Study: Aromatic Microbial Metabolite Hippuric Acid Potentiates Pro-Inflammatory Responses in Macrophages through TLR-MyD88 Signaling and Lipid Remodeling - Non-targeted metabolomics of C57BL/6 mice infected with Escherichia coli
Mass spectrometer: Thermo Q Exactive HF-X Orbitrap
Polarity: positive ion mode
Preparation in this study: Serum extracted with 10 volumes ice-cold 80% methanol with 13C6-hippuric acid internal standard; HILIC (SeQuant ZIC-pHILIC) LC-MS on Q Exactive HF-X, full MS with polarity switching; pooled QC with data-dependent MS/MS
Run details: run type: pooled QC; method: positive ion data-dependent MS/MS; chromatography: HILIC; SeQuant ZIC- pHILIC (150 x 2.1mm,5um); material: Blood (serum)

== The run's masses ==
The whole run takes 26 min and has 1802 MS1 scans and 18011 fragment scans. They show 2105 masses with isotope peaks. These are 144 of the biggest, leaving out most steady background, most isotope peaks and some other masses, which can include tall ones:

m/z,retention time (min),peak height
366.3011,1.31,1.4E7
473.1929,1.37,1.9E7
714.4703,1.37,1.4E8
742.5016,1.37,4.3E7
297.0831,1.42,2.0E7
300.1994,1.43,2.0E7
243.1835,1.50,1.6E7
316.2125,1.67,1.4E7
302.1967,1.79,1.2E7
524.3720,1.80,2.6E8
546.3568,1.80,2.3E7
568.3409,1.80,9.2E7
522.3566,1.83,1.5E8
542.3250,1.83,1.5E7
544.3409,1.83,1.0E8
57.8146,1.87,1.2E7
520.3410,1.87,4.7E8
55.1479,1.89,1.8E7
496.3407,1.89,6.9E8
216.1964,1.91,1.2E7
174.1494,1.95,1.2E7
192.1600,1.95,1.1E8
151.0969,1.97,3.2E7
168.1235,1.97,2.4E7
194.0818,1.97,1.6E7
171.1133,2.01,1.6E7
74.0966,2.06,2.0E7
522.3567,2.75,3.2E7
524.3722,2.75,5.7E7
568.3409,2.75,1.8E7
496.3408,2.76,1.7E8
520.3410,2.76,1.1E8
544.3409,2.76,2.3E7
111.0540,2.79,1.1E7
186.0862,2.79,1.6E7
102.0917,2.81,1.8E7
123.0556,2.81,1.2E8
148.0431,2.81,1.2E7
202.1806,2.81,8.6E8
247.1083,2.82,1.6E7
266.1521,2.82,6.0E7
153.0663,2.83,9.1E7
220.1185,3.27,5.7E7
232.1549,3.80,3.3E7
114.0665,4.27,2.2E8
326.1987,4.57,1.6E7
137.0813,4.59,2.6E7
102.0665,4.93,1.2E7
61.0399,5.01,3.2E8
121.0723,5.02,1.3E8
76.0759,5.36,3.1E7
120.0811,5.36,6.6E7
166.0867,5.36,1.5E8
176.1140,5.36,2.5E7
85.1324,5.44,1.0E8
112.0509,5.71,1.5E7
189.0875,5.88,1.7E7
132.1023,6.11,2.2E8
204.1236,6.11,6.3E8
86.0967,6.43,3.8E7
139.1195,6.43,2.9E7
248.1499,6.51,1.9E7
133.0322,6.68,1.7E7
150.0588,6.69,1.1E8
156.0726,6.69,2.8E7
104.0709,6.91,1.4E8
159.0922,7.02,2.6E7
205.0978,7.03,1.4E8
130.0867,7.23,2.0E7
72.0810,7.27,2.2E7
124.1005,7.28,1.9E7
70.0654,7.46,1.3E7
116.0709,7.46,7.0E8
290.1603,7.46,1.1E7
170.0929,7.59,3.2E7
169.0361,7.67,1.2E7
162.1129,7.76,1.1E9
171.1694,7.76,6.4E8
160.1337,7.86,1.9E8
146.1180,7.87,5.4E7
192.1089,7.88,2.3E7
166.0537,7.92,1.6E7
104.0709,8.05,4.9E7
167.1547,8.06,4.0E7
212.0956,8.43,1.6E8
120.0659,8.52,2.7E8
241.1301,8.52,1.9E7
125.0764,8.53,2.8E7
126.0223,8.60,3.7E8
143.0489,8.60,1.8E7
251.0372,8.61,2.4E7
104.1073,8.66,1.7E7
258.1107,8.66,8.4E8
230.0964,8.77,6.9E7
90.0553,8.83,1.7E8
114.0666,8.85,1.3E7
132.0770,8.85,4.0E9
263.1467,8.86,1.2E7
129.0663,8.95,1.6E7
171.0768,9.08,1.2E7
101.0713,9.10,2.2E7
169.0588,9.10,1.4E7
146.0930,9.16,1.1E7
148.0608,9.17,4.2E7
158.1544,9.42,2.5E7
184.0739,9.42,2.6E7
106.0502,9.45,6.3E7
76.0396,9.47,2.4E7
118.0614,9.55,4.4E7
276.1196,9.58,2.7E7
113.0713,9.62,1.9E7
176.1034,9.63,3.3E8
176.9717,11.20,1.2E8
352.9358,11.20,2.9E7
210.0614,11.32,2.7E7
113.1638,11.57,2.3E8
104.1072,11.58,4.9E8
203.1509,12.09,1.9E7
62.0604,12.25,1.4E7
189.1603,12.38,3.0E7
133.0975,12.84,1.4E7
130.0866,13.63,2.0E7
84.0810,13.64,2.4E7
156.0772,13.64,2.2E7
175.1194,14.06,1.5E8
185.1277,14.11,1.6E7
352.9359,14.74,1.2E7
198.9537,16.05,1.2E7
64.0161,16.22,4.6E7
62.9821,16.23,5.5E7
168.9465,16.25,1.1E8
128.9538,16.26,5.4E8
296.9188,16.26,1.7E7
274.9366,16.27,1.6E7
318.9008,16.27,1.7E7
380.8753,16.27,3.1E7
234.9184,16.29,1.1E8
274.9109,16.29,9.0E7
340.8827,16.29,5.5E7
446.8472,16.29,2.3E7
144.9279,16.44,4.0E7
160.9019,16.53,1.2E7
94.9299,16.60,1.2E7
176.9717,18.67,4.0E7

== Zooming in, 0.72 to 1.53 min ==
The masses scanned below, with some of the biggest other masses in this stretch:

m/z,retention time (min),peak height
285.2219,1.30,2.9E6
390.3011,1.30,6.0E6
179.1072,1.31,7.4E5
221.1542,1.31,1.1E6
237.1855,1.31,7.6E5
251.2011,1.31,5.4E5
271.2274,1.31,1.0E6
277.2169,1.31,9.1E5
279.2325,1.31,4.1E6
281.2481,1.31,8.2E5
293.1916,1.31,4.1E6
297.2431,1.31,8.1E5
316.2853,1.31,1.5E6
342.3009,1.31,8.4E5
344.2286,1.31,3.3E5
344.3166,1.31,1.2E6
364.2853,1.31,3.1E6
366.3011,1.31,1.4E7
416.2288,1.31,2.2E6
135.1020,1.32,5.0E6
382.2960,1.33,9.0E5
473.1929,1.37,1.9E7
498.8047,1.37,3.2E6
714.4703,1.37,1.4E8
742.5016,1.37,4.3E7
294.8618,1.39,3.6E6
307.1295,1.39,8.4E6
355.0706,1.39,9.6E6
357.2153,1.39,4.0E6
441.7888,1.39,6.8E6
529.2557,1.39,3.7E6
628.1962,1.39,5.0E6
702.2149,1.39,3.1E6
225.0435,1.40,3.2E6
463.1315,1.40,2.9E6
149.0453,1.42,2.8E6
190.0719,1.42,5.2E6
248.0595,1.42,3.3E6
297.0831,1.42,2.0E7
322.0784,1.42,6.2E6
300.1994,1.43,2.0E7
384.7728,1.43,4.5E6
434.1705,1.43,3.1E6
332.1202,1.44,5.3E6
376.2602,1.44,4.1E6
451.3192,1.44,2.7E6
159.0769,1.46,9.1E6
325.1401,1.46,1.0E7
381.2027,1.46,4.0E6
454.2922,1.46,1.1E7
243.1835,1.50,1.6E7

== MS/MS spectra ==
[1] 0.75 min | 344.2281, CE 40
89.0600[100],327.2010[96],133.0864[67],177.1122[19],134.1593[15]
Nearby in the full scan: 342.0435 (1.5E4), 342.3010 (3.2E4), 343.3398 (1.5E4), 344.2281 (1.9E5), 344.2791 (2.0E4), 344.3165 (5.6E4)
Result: [M+NH4]+ of C14H30O8: heptaethylene glycol, OCCOCCOCCOCCOCCOCCOCCO, or an isomer much like it. Estimated probability 0.96.
Fragment ions:
89.0600 = C4H9O2+
133.0864 = C6H13O3+
177.1122 = C8H17O4+
Chance of each structure for C14H30O8 [M+NH4]+:
heptaethylene glycol, OCCOCCOCCOCCOCCOCCOCCO: 47%
something else: 53%

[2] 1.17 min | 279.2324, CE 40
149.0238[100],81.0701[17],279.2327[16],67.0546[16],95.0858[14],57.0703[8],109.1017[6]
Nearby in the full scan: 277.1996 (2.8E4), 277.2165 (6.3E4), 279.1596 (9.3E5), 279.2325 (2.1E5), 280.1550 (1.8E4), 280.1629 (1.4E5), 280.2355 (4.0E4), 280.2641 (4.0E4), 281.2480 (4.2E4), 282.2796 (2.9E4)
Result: The ion is C18H31O2+. Much of the strong signal is not assigned to this ion. The spectrum may be mixed.

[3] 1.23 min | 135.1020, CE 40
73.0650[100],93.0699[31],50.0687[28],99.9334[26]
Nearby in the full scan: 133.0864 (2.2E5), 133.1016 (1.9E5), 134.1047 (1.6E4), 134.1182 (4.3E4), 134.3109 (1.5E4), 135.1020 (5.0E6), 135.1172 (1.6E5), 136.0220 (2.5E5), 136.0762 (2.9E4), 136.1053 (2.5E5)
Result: C6H15O3+; most likely C6H14O3 as [M+H]+. No structure assigned. Estimated probability 0.78.
Fragment ions:
73.0650 = C4H9O+ loss of C2H6O2
Chance of each structure for C6H14O3 [M+H]+:
2-(2-Ethoxyethoxy)ethanol, CCOCCOCCO: 41%
something else: 59%

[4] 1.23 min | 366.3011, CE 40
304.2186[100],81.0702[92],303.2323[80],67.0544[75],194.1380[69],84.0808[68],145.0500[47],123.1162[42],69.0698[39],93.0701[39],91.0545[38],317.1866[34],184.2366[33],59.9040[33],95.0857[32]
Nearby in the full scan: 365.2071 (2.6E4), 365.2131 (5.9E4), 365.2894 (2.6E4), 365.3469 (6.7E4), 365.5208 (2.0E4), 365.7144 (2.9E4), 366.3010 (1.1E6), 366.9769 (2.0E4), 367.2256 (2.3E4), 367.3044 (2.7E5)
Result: Ion formula probably C22H40NO3+. Estimated probability 0.83.
Fragment ions:
67.0544 = C5H7+
69.0698 = C5H9+
81.0702 = C6H9+
84.0808 = C5H10N+
91.0545 = C7H7+
93.0701 = C7H9+
95.0857 = C7H11+
123.1162 = C9H15+
303.2323 = C20H31O2+

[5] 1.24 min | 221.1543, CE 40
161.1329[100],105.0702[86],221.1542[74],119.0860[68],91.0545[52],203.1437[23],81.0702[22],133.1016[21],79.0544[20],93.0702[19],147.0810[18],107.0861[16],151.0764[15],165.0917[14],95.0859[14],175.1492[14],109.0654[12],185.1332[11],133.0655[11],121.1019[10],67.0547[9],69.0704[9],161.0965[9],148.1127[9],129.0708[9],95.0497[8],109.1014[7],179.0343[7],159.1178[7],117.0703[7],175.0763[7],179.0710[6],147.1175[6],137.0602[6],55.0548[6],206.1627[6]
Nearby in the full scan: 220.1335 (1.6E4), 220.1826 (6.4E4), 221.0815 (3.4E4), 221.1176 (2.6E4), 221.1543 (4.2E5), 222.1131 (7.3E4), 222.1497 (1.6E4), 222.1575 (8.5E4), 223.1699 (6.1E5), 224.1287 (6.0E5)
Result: Level 3: related to the [M+H-H2O]+ ion of Dihydrojasmonic Acid, CCCCCC1C(=O)CCC1CC(=O)O, with +C2H2 (+26.0157 Da). 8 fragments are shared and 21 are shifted. That gives C14H21O2+. Probably C2H2 more (two carbons and a double bond); the site is not known. Treat the relationship as a lead only.
Fragment ions:
55.0548 = C4H7+ loss of C10H14O2
67.0547 = C5H7+ loss of C9H14O2
69.0704 = C5H9+ loss of C9H12O2
79.0544 = C6H7+ loss of C8H14O2
81.0702 = C6H9+ loss of C8H12O2
91.0545 = C7H7+ loss of C7H14O2
93.0702 = C7H9+ loss of C7H12O2
95.0497 = C6H7O+ loss of C8H14O
95.0859 = C7H11+ loss of C7H10O2
105.0702 = C8H9+ loss of C6H12O2
107.0861 = C8H11+ loss of C6H10O2
109.0654 = C7H9O+ loss of C7H12O
109.1014 = C8H13+ loss of C6H8O2
117.0703 = C9H9+ loss of C5H12O2
119.0860 = C9H11+ loss of C5H10O2
121.1019 = C9H13+ loss of C5H8O2
133.0655 = C9H9O+ loss of C5H12O
133.1016 = C10H13+ loss of C4H8O2
147.0810 = C10H11O+ loss of C4H10O
147.1175 = C11H15+ loss of C3H6O2
151.0764 = C9H11O2+ loss of C5H10
159.1178 = C12H15+ loss of C2H6O2
161.0965 = C11H13O+ loss of C3H8O
161.1329 = C12H17+ loss of C2H4O2
165.0917 = C10H13O2+ loss of C4H8
175.1492 = C13H19+ loss of CH2O2
185.1332 = C14H17+ loss of 2 H2O
203.1437 = C14H19O+ loss of H2O
221.1542 = precursor

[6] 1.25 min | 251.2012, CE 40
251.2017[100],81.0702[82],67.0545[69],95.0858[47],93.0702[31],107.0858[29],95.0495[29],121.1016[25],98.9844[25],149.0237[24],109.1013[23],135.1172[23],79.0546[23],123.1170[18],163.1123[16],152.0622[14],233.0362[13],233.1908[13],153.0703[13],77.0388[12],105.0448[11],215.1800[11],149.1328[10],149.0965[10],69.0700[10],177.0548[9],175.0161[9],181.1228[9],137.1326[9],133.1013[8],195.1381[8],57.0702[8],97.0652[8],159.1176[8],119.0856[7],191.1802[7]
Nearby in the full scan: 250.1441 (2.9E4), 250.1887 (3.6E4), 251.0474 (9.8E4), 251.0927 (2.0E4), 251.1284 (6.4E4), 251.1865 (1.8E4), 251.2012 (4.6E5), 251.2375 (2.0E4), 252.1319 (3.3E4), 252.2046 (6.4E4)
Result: The ion is C16H27O2+. Estimated probability 1.00. Likely class: Fatty Acyls.
Fragment ions:
57.0702 = C4H9+ loss of C12H18O2
67.0545 = C5H7+ loss of C11H20O2
69.0700 = C5H9+ loss of C11H18O2
77.0388 = C6H5+ loss of C10H22O2
79.0546 = C6H7+ loss of C10H20O2
81.0702 = C6H9+ loss of C10H18O2
93.0702 = C7H9+ loss of C9H18O2
95.0495 = C6H7O+ loss of C10H20O
95.0858 = C7H11+ loss of C9H16O2
97.0652 = C6H9O+ loss of C10H18O
107.0858 = C8H11+ loss of C8H16O2
109.1013 = C8H13+ loss of C8H14O2
119.0856 = C9H11+ loss of C7H16O2
121.1016 = C9H13+ loss of C7H14O2
123.1170 = C9H15+ loss of C7H12O2
133.1013 = C10H13+ loss of C6H14O2
135.1172 = C10H15+ loss of C6H12O2
137.1326 = C10H17+ loss of C6H10O2
149.0965 = C10H13O+ loss of C6H14O
149.1328 = C11H17+ loss of C5H10O2
163.1123 = C11H15O+ loss of C5H12O
181.1228 = C11H17O2+ loss of C5H10
191.1802 = C14H23+ loss of C2H4O2
195.1381 = C12H19O2+ loss of C4H8
215.1800 = C16H23+ loss of 2 H2O
233.1908 = C16H25O+ loss of H2O
251.2017 = precursor

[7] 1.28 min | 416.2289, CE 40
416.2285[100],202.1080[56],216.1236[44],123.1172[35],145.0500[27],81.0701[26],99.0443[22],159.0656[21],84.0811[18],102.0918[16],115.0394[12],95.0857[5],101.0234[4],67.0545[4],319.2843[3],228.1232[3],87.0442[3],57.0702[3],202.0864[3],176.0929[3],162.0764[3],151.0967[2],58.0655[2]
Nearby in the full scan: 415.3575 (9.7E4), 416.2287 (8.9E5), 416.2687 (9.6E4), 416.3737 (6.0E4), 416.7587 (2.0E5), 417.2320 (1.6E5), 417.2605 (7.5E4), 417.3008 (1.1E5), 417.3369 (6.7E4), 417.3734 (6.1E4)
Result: The ion is C20H34NO8+. Estimated probability 0.96.
Fragment ions:
57.0702 = C4H9+
58.0655 = C3H8N+
67.0545 = C5H7+
81.0701 = C6H9+
84.0811 = C5H10N+
87.0442 = C4H7O2+
95.0857 = C7H11+
99.0443 = C5H7O2+
101.0234 = C4H5O3+
102.0918 = C5H12NO+
115.0394 = C5H7O3+
123.1172 = C9H15+
145.0500 = C6H9O4+
151.0967 = C6H15O4+
159.0656 = C7H11O4+
162.0764 = C6H12NO4+
176.0929 = C7H14NO4+
202.0864 = C12H12NO2+
202.1080 = C9H16NO4+
216.1236 = C10H18NO4+
228.1232 = C11H18NO4+ loss of C9H16O4
416.2285 = precursor

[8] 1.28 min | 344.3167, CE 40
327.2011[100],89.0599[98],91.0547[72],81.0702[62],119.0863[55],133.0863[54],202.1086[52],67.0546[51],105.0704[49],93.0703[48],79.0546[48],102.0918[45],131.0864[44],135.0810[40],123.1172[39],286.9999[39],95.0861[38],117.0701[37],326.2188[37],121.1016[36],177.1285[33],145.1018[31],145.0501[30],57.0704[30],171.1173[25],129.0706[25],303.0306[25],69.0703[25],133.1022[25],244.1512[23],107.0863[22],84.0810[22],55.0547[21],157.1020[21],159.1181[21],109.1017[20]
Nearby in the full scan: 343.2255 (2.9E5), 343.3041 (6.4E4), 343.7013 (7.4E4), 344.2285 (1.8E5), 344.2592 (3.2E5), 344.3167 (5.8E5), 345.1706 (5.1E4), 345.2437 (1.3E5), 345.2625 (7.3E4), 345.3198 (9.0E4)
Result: The ion is C20H42NO3+. Estimated probability 0.92. The spectrum may be mixed.
Fragment ions:
55.0547 = C4H7+
57.0704 = C4H9+
67.0546 = C5H7+
69.0703 = C5H9+
79.0546 = C6H7+
81.0702 = C6H9+
91.0547 = C7H7+
93.0703 = C7H9+
95.0861 = C7H11+
105.0704 = C8H9+
107.0863 = C8H11+
109.1017 = C8H13+
117.0701 = C9H9+
119.0863 = C9H11+
121.1016 = C9H13+
123.1172 = C9H15+
131.0864 = C10H11+
133.1022 = C10H13+
135.0810 = C9H11O+
145.1018 = C11H13+
159.1181 = C12H15+
177.1285 = C12H17O+

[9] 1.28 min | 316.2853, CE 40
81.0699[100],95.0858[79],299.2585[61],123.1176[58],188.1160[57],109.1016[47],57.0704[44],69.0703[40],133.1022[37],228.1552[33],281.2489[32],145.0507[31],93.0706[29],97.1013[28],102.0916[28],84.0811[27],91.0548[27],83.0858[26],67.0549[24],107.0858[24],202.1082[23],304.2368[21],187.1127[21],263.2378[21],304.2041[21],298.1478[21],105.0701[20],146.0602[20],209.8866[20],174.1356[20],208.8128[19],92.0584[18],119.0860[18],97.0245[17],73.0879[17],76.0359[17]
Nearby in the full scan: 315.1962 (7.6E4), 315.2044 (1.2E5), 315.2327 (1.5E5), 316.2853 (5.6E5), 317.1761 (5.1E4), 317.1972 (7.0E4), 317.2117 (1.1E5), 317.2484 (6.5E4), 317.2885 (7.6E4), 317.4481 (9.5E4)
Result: The ion is C18H38NO3+. Estimated probability 1.00.
Fragment ions:
57.0704 = C4H9+
67.0549 = C5H7+
69.0703 = C5H9+
81.0699 = C6H9+
83.0858 = C6H11+
91.0548 = C7H7+
93.0706 = C7H9+
95.0858 = C7H11+
97.1013 = C7H13+
105.0701 = C8H9+
107.0858 = C8H11+
109.1016 = C8H13+
119.0860 = C9H11+
123.1176 = C9H15+
133.1022 = C10H13+
263.2378 = C18H31O+ loss of 2 H2O + NH3
281.2489 = C18H33O2+ loss of H2O + NH3
299.2585 = C18H35O3+ loss of NH3

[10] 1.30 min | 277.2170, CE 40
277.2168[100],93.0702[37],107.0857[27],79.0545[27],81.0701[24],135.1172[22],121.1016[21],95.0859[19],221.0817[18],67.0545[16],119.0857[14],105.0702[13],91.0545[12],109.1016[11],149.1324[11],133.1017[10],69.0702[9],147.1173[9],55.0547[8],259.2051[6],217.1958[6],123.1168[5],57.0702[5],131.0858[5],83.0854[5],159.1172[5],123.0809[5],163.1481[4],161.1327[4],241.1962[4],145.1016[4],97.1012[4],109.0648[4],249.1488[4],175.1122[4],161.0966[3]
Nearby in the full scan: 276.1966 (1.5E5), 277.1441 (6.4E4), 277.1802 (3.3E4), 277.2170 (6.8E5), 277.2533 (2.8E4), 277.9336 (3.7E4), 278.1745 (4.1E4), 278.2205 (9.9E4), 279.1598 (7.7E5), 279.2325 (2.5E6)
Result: The ion is C18H29O2+. Estimated probability 1.00.
Fragment ions:
55.0547 = C4H7+
57.0702 = C4H9+
67.0545 = C5H7+
69.0702 = C5H9+
79.0545 = C6H7+ loss of C12H22O2
81.0701 = C6H9+ loss of C12H20O2
83.0854 = C6H11+ loss of C12H18O2
91.0545 = C7H7+ loss of C11H22O2
93.0702 = C7H9+ loss of C11H20O2
95.0859 = C7H11+ loss of C11H18O2
97.1012 = C7H13+ loss of C11H16O2
105.0702 = C8H9+ loss of C10H20O2
107.0857 = C8H11+ loss of C10H18O2
109.0648 = C7H9O+ loss of C11H20O
109.1016 = C8H13+ loss of C10H16O2
119.0857 = C9H11+ loss of C9H18O2
121.1016 = C9H13+ loss of C9H16O2
123.0809 = C8H11O+ loss of C10H18O
123.1168 = C9H15+ loss of C9H14O2
131.0858 = C10H11+ loss of C8H18O2
133.1017 = C10H13+ loss of C8H16O2
135.1172 = C10H15+ loss of C8H14O2
145.1016 = C11H13+ loss of C7H16O2
147.1173 = C11H15+ loss of C7H14O2
149.1324 = C11H17+ loss of C7H12O2
159.1172 = C12H15+ loss of C6H14O2
161.0966 = C11H13O+ loss of C7H16O
161.1327 = C12H17+ loss of C6H12O2
163.1481 = C12H19+ loss of C6H10O2
175.1122 = C12H15O+ loss of C6H14O
217.1958 = C16H25+ loss of C2H4O2
241.1962 = C18H25+ loss of 2 H2O
277.2168 = precursor

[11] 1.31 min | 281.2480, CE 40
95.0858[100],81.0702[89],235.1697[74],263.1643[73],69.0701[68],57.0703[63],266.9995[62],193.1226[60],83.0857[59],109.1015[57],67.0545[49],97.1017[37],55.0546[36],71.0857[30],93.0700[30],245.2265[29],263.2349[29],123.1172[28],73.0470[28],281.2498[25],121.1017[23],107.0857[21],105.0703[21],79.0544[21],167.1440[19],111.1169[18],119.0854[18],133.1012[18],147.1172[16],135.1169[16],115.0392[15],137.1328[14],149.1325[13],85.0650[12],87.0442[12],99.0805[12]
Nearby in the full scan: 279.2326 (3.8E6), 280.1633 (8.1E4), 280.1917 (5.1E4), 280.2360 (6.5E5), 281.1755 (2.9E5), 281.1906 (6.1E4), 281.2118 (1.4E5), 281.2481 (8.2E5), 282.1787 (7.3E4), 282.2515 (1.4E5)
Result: Comes out with scan 9, whose fragments include this mass, so it may be a piece broken off in the ion source. Going by this scan only: The ion is C18H33O2+. Estimated probability 1.00.
Fragment ions:
55.0546 = C4H7+
57.0703 = C4H9+
67.0545 = C5H7+
69.0701 = C5H9+
71.0857 = C5H11+
79.0544 = C6H7+
81.0702 = C6H9+
83.0857 = C6H11+ loss of C12H22O2
85.0650 = C5H9O+ loss of C13H24O
87.0442 = C4H7O2+ loss of C14H26
93.0700 = C7H9+ loss of C11H24O2
95.0858 = C7H11+ loss of C11H22O2
97.1017 = C7H13+ loss of C11H20O2
99.0805 = C6H11O+ loss of C12H22O
105.0703 = C8H9+
107.0857 = C8H11+ loss of C10H22O2
109.1015 = C8H13+ loss of C10H20O2
111.1169 = C8H15+ loss of C10H18O2
119.0854 = C9H11+
121.1017 = C9H13+ loss of C9H20O2
123.1172 = C9H15+ loss of C9H18O2
133.1012 = C10H13+
135.1169 = C10H15+ loss of C8H18O2
137.1328 = C10H17+ loss of C8H16O2
147.1172 = C11H15+
149.1325 = C11H17+ loss of C7H16O2
167.1440 = C11H19O+ loss of C7H14O
245.2265 = C18H29+ loss of 2 H2O
281.2498 = precursor

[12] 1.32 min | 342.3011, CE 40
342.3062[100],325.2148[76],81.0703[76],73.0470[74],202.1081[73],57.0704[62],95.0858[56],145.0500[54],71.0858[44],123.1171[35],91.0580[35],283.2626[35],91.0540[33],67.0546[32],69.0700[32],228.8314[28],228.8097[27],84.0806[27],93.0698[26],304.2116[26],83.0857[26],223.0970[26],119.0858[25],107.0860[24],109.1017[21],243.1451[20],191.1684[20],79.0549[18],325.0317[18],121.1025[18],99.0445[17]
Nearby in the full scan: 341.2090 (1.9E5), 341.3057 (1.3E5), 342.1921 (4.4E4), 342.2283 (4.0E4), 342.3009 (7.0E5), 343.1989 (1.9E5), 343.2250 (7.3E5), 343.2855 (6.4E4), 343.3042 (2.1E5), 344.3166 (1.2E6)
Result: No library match. No confident formula. Fragments with one fitting formula: 123.1171 C9H15+, 119.0858 C9H11+, 109.1017 C8H13+, 107.0860 C8H11+, 99.0445 C5H7O2+, 95.0858 C7H11+, 93.0698 C7H9+, 91.0540 C7H7+, 84.0806 C5H10N+, 83.0857 C6H11+, 81.0703 C6H9+, 79.0549 C6H7+, 71.0858 C5H11+, 69.0700 C5H9+, 67.0546 C5H7+, 57.0704 C4H9+. Often a marker: 91.0540 (benzyl or tropylium), 84.0806 (lysine or pipecolate immonium); isomers are possible.

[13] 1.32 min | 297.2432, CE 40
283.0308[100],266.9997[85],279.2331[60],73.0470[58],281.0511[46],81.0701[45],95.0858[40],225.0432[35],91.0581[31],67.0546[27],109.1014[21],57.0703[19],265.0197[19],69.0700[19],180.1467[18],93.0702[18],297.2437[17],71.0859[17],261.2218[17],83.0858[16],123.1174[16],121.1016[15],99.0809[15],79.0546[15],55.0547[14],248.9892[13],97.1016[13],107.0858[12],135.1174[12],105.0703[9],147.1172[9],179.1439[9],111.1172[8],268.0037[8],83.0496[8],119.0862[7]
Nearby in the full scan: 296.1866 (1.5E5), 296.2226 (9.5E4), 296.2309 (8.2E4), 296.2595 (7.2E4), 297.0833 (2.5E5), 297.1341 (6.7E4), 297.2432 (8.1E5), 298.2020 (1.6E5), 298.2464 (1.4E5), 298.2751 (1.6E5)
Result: The ion is C18H33O3+. Estimated probability 1.00.
Fragment ions:
55.0547 = C4H7+
57.0703 = C4H9+
67.0546 = C5H7+
69.0700 = C5H9+
71.0859 = C5H11+
79.0546 = C6H7+
81.0701 = C6H9+
83.0496 = C5H7O+
83.0858 = C6H11+
93.0702 = C7H9+
95.0858 = C7H11+
97.1016 = C7H13+
99.0809 = C6H11O+ loss of C12H22O2
105.0703 = C8H9+
107.0858 = C8H11+ loss of C10H22O3
109.1014 = C8H13+ loss of C10H20O3
111.1172 = C8H15+ loss of C10H18O3
119.0862 = C9H11+
121.1016 = C9H13+ loss of C9H20O3
123.1174 = C9H15+ loss of C9H18O3
135.1174 = C10H15+ loss of C8H18O3
147.1172 = C11H15+
179.1439 = C12H19O+ loss of C6H14O2
261.2218 = C18H29O+ loss of 2 H2O
279.2331 = C18H31O2+ loss of H2O
297.2437 = precursor

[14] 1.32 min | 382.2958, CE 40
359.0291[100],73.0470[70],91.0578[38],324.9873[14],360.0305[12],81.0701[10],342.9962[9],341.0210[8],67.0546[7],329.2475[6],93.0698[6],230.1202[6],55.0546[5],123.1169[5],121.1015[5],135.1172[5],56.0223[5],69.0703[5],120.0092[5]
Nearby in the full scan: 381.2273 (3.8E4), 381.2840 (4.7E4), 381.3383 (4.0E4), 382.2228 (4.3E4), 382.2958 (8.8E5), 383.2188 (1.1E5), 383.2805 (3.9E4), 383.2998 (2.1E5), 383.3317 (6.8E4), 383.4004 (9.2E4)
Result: Likely siloxane background ion. Estimated probability 0.95.

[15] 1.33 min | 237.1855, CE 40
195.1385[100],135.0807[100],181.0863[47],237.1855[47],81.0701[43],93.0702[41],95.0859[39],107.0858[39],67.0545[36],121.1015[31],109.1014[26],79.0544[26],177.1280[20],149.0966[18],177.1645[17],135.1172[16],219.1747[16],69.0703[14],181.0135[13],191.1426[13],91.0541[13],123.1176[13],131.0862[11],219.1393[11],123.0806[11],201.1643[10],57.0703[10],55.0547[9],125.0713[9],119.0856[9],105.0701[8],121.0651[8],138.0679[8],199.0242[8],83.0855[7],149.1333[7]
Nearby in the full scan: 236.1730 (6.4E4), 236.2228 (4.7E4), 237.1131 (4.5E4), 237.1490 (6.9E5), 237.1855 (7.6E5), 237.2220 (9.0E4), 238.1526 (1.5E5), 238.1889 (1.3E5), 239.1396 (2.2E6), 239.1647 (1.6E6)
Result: C15H25O2+; most likely C15H24O2 as [M+H]+. No structure assigned. Estimated probability 0.81. The spectrum may be mixed.
Fragment ions:
55.0547 = C4H7+ loss of C11H18O2
57.0703 = C4H9+ loss of C11H16O2
67.0545 = C5H7+ loss of C10H18O2
69.0703 = C5H9+ loss of C10H16O2
79.0544 = C6H7+ loss of C9H18O2
81.0701 = C6H9+ loss of C9H16O2
83.0855 = C6H11+ loss of C9H14O2
91.0541 = C7H7+ loss of C8H18O2
93.0702 = C7H9+ loss of C8H16O2
95.0859 = C7H11+ loss of C8H14O2
105.0701 = C8H9+ loss of C7H16O2
107.0858 = C8H11+ loss of C7H14O2
109.1014 = C8H13+ loss of C7H12O2
119.0856 = C9H11+ loss of C6H14O2
121.0651 = C8H9O+ loss of C7H16O
121.1015 = C9H13+ loss of C6H12O2
123.0806 = C8H11O+ loss of C7H14O
123.1176 = C9H15+ loss of C6H10O2
135.0807 = C9H11O+ loss of C6H14O
135.1172 = C10H15+ loss of C5H10O2
149.0966 = C10H13O+ loss of C5H12O
149.1333 = C11H17+ loss of C4H8O2
177.1280 = C12H17O+ loss of C3H8O
177.1645 = C13H21+ loss of C2H4O2
191.1426 = C13H19O+ loss of C2H6O
195.1385 = C12H19O2+ loss of C3H6
201.1643 = C15H21+ loss of 2 H2O
219.1747 = C15H23O+ loss of H2O
237.1855 = precursor

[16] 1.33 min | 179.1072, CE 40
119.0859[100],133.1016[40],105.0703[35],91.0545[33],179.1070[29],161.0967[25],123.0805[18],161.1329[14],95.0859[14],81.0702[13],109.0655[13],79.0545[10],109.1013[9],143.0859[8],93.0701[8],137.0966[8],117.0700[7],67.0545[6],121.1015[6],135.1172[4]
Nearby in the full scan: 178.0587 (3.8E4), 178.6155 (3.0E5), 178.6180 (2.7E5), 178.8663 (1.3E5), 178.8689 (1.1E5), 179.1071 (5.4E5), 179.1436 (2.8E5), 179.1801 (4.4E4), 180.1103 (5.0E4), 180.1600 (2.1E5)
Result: The ion is C11H15O2+. Estimated probability 1.00.
Fragment ions:
67.0545 = C5H7+ loss of C6H8O2
79.0545 = C6H7+ loss of C5H8O2
81.0702 = C6H9+ loss of C5H6O2
91.0545 = C7H7+ loss of C4H8O2
93.0701 = C7H9+ loss of C4H6O2
95.0859 = C7H11+ loss of C4H4O2
105.0703 = C8H9+ loss of C3H6O2
109.0655 = C7H9O+ loss of C4H6O
109.1013 = C8H13+ loss of C3H2O2
117.0700 = C9H9+ loss of C2H6O2
119.0859 = C9H11+ loss of C2H4O2
121.1015 = C9H13+ loss of C2H2O2
123.0805 = C8H11O+ loss of C3H4O
133.1016 = C10H13+ loss of CH2O2
135.1172 = C10H15+ loss of CO2
137.0966 = C9H13O+ loss of C2H2O
143.0859 = C11H11+ loss of 2 H2O
161.0967 = C11H13O+ loss of H2O
179.1070 = precursor

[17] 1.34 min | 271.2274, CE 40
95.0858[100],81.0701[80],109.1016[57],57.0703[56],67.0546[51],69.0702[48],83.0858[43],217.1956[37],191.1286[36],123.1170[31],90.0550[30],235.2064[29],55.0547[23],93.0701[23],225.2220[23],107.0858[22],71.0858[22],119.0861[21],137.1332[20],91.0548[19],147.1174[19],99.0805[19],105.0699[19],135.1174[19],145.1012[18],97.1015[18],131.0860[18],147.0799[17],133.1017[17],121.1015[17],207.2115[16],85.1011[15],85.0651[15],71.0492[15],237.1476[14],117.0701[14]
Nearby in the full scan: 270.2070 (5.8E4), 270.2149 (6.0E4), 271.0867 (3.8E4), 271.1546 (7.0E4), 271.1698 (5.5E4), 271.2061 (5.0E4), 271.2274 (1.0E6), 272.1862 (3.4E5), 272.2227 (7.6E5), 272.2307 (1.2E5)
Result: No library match. No confident formula. Precursor loses 2 H2O to 235.2064, CH2O2 to 225.2220, 3 H2O to 217.1956, CH2O2 + H2O to 207.2115. Fragments with one fitting formula: 137.1332 C10H17+, 123.1170 C9H15+, 109.1016 C8H13+, 99.0805 C6H11O+, 97.1015 C7H13+, 95.0858 C7H11+, 85.1011 C6H13+, 85.0651 C5H9O+, 83.0858 C6H11+, 81.0701 C6H9+, 71.0858 C5H11+, 71.0492 C4H7O+, 69.0702 C5H9+, 67.0546 C5H7+, 57.0703 C4H9+, 55.0547 C4H7+.

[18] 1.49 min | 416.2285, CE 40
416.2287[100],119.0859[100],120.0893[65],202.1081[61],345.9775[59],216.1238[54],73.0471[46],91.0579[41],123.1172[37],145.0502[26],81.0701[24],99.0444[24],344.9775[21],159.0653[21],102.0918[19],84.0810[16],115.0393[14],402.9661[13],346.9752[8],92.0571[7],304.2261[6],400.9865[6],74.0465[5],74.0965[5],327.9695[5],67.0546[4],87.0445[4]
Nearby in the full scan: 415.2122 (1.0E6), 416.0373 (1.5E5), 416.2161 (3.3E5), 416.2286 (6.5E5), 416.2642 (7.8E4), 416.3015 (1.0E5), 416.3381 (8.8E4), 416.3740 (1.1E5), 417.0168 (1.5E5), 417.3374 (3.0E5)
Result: Ion formula probably C20H34NO8+. This spectrum alone may not be enough to confirm it. Estimated probability 0.58. The spectrum may be mixed.
Fragment ions:
67.0546 = C5H7+
81.0701 = C6H9+
87.0445 = C4H7O2+
99.0444 = C5H7O2+
115.0393 = C5H7O3+
119.0859 = C9H11+
123.1172 = C9H15+
145.0502 = C6H9O4+
159.0653 = C7H11O4+
202.1081 = C9H16NO4+
216.1238 = C10H18NO4+
416.2287 = precursor

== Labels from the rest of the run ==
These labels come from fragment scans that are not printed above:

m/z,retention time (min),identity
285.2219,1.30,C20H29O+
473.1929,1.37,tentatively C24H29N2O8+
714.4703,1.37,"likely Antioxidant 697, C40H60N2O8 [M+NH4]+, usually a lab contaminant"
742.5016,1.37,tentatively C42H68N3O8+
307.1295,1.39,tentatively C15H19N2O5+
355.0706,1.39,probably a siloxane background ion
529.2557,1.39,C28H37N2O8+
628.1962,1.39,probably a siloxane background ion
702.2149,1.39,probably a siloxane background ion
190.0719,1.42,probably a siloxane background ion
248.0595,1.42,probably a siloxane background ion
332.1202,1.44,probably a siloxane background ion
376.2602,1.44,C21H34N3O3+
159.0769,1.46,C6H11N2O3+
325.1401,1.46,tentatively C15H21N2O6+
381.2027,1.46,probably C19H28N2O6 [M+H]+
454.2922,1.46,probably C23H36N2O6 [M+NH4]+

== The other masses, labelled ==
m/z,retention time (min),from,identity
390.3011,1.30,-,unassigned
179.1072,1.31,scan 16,C11H15O2+
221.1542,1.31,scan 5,C14H21O2+
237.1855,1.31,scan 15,probably C15H24O2 [M+H]+ (the spectrum may be mixed)
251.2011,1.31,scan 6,C16H27O2+
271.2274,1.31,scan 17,unassigned
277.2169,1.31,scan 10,C18H29O2+
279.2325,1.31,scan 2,probably C18H31O2+ (the spectrum may be mixed)
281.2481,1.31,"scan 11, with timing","C18H33O2+, probably an in-source fragment of the molecule that gives 316.2853 (C18H38NO3+)"
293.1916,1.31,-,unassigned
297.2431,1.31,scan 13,C18H33O3+
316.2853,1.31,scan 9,C18H38NO3+
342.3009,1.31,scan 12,unassigned
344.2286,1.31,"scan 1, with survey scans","probably an isotope peak of 343.2250, and not the ion that its scan alone suggests"
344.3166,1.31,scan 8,C20H42NO3+ (the spectrum may be mixed)
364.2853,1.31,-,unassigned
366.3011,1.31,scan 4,tentatively C22H40NO3+
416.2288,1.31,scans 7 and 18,C20H34NO8+
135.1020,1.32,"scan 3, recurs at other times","probably C6H14O3 [M+H]+ (perhaps background, or a peak's tail)"
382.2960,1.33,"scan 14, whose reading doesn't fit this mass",unassigned
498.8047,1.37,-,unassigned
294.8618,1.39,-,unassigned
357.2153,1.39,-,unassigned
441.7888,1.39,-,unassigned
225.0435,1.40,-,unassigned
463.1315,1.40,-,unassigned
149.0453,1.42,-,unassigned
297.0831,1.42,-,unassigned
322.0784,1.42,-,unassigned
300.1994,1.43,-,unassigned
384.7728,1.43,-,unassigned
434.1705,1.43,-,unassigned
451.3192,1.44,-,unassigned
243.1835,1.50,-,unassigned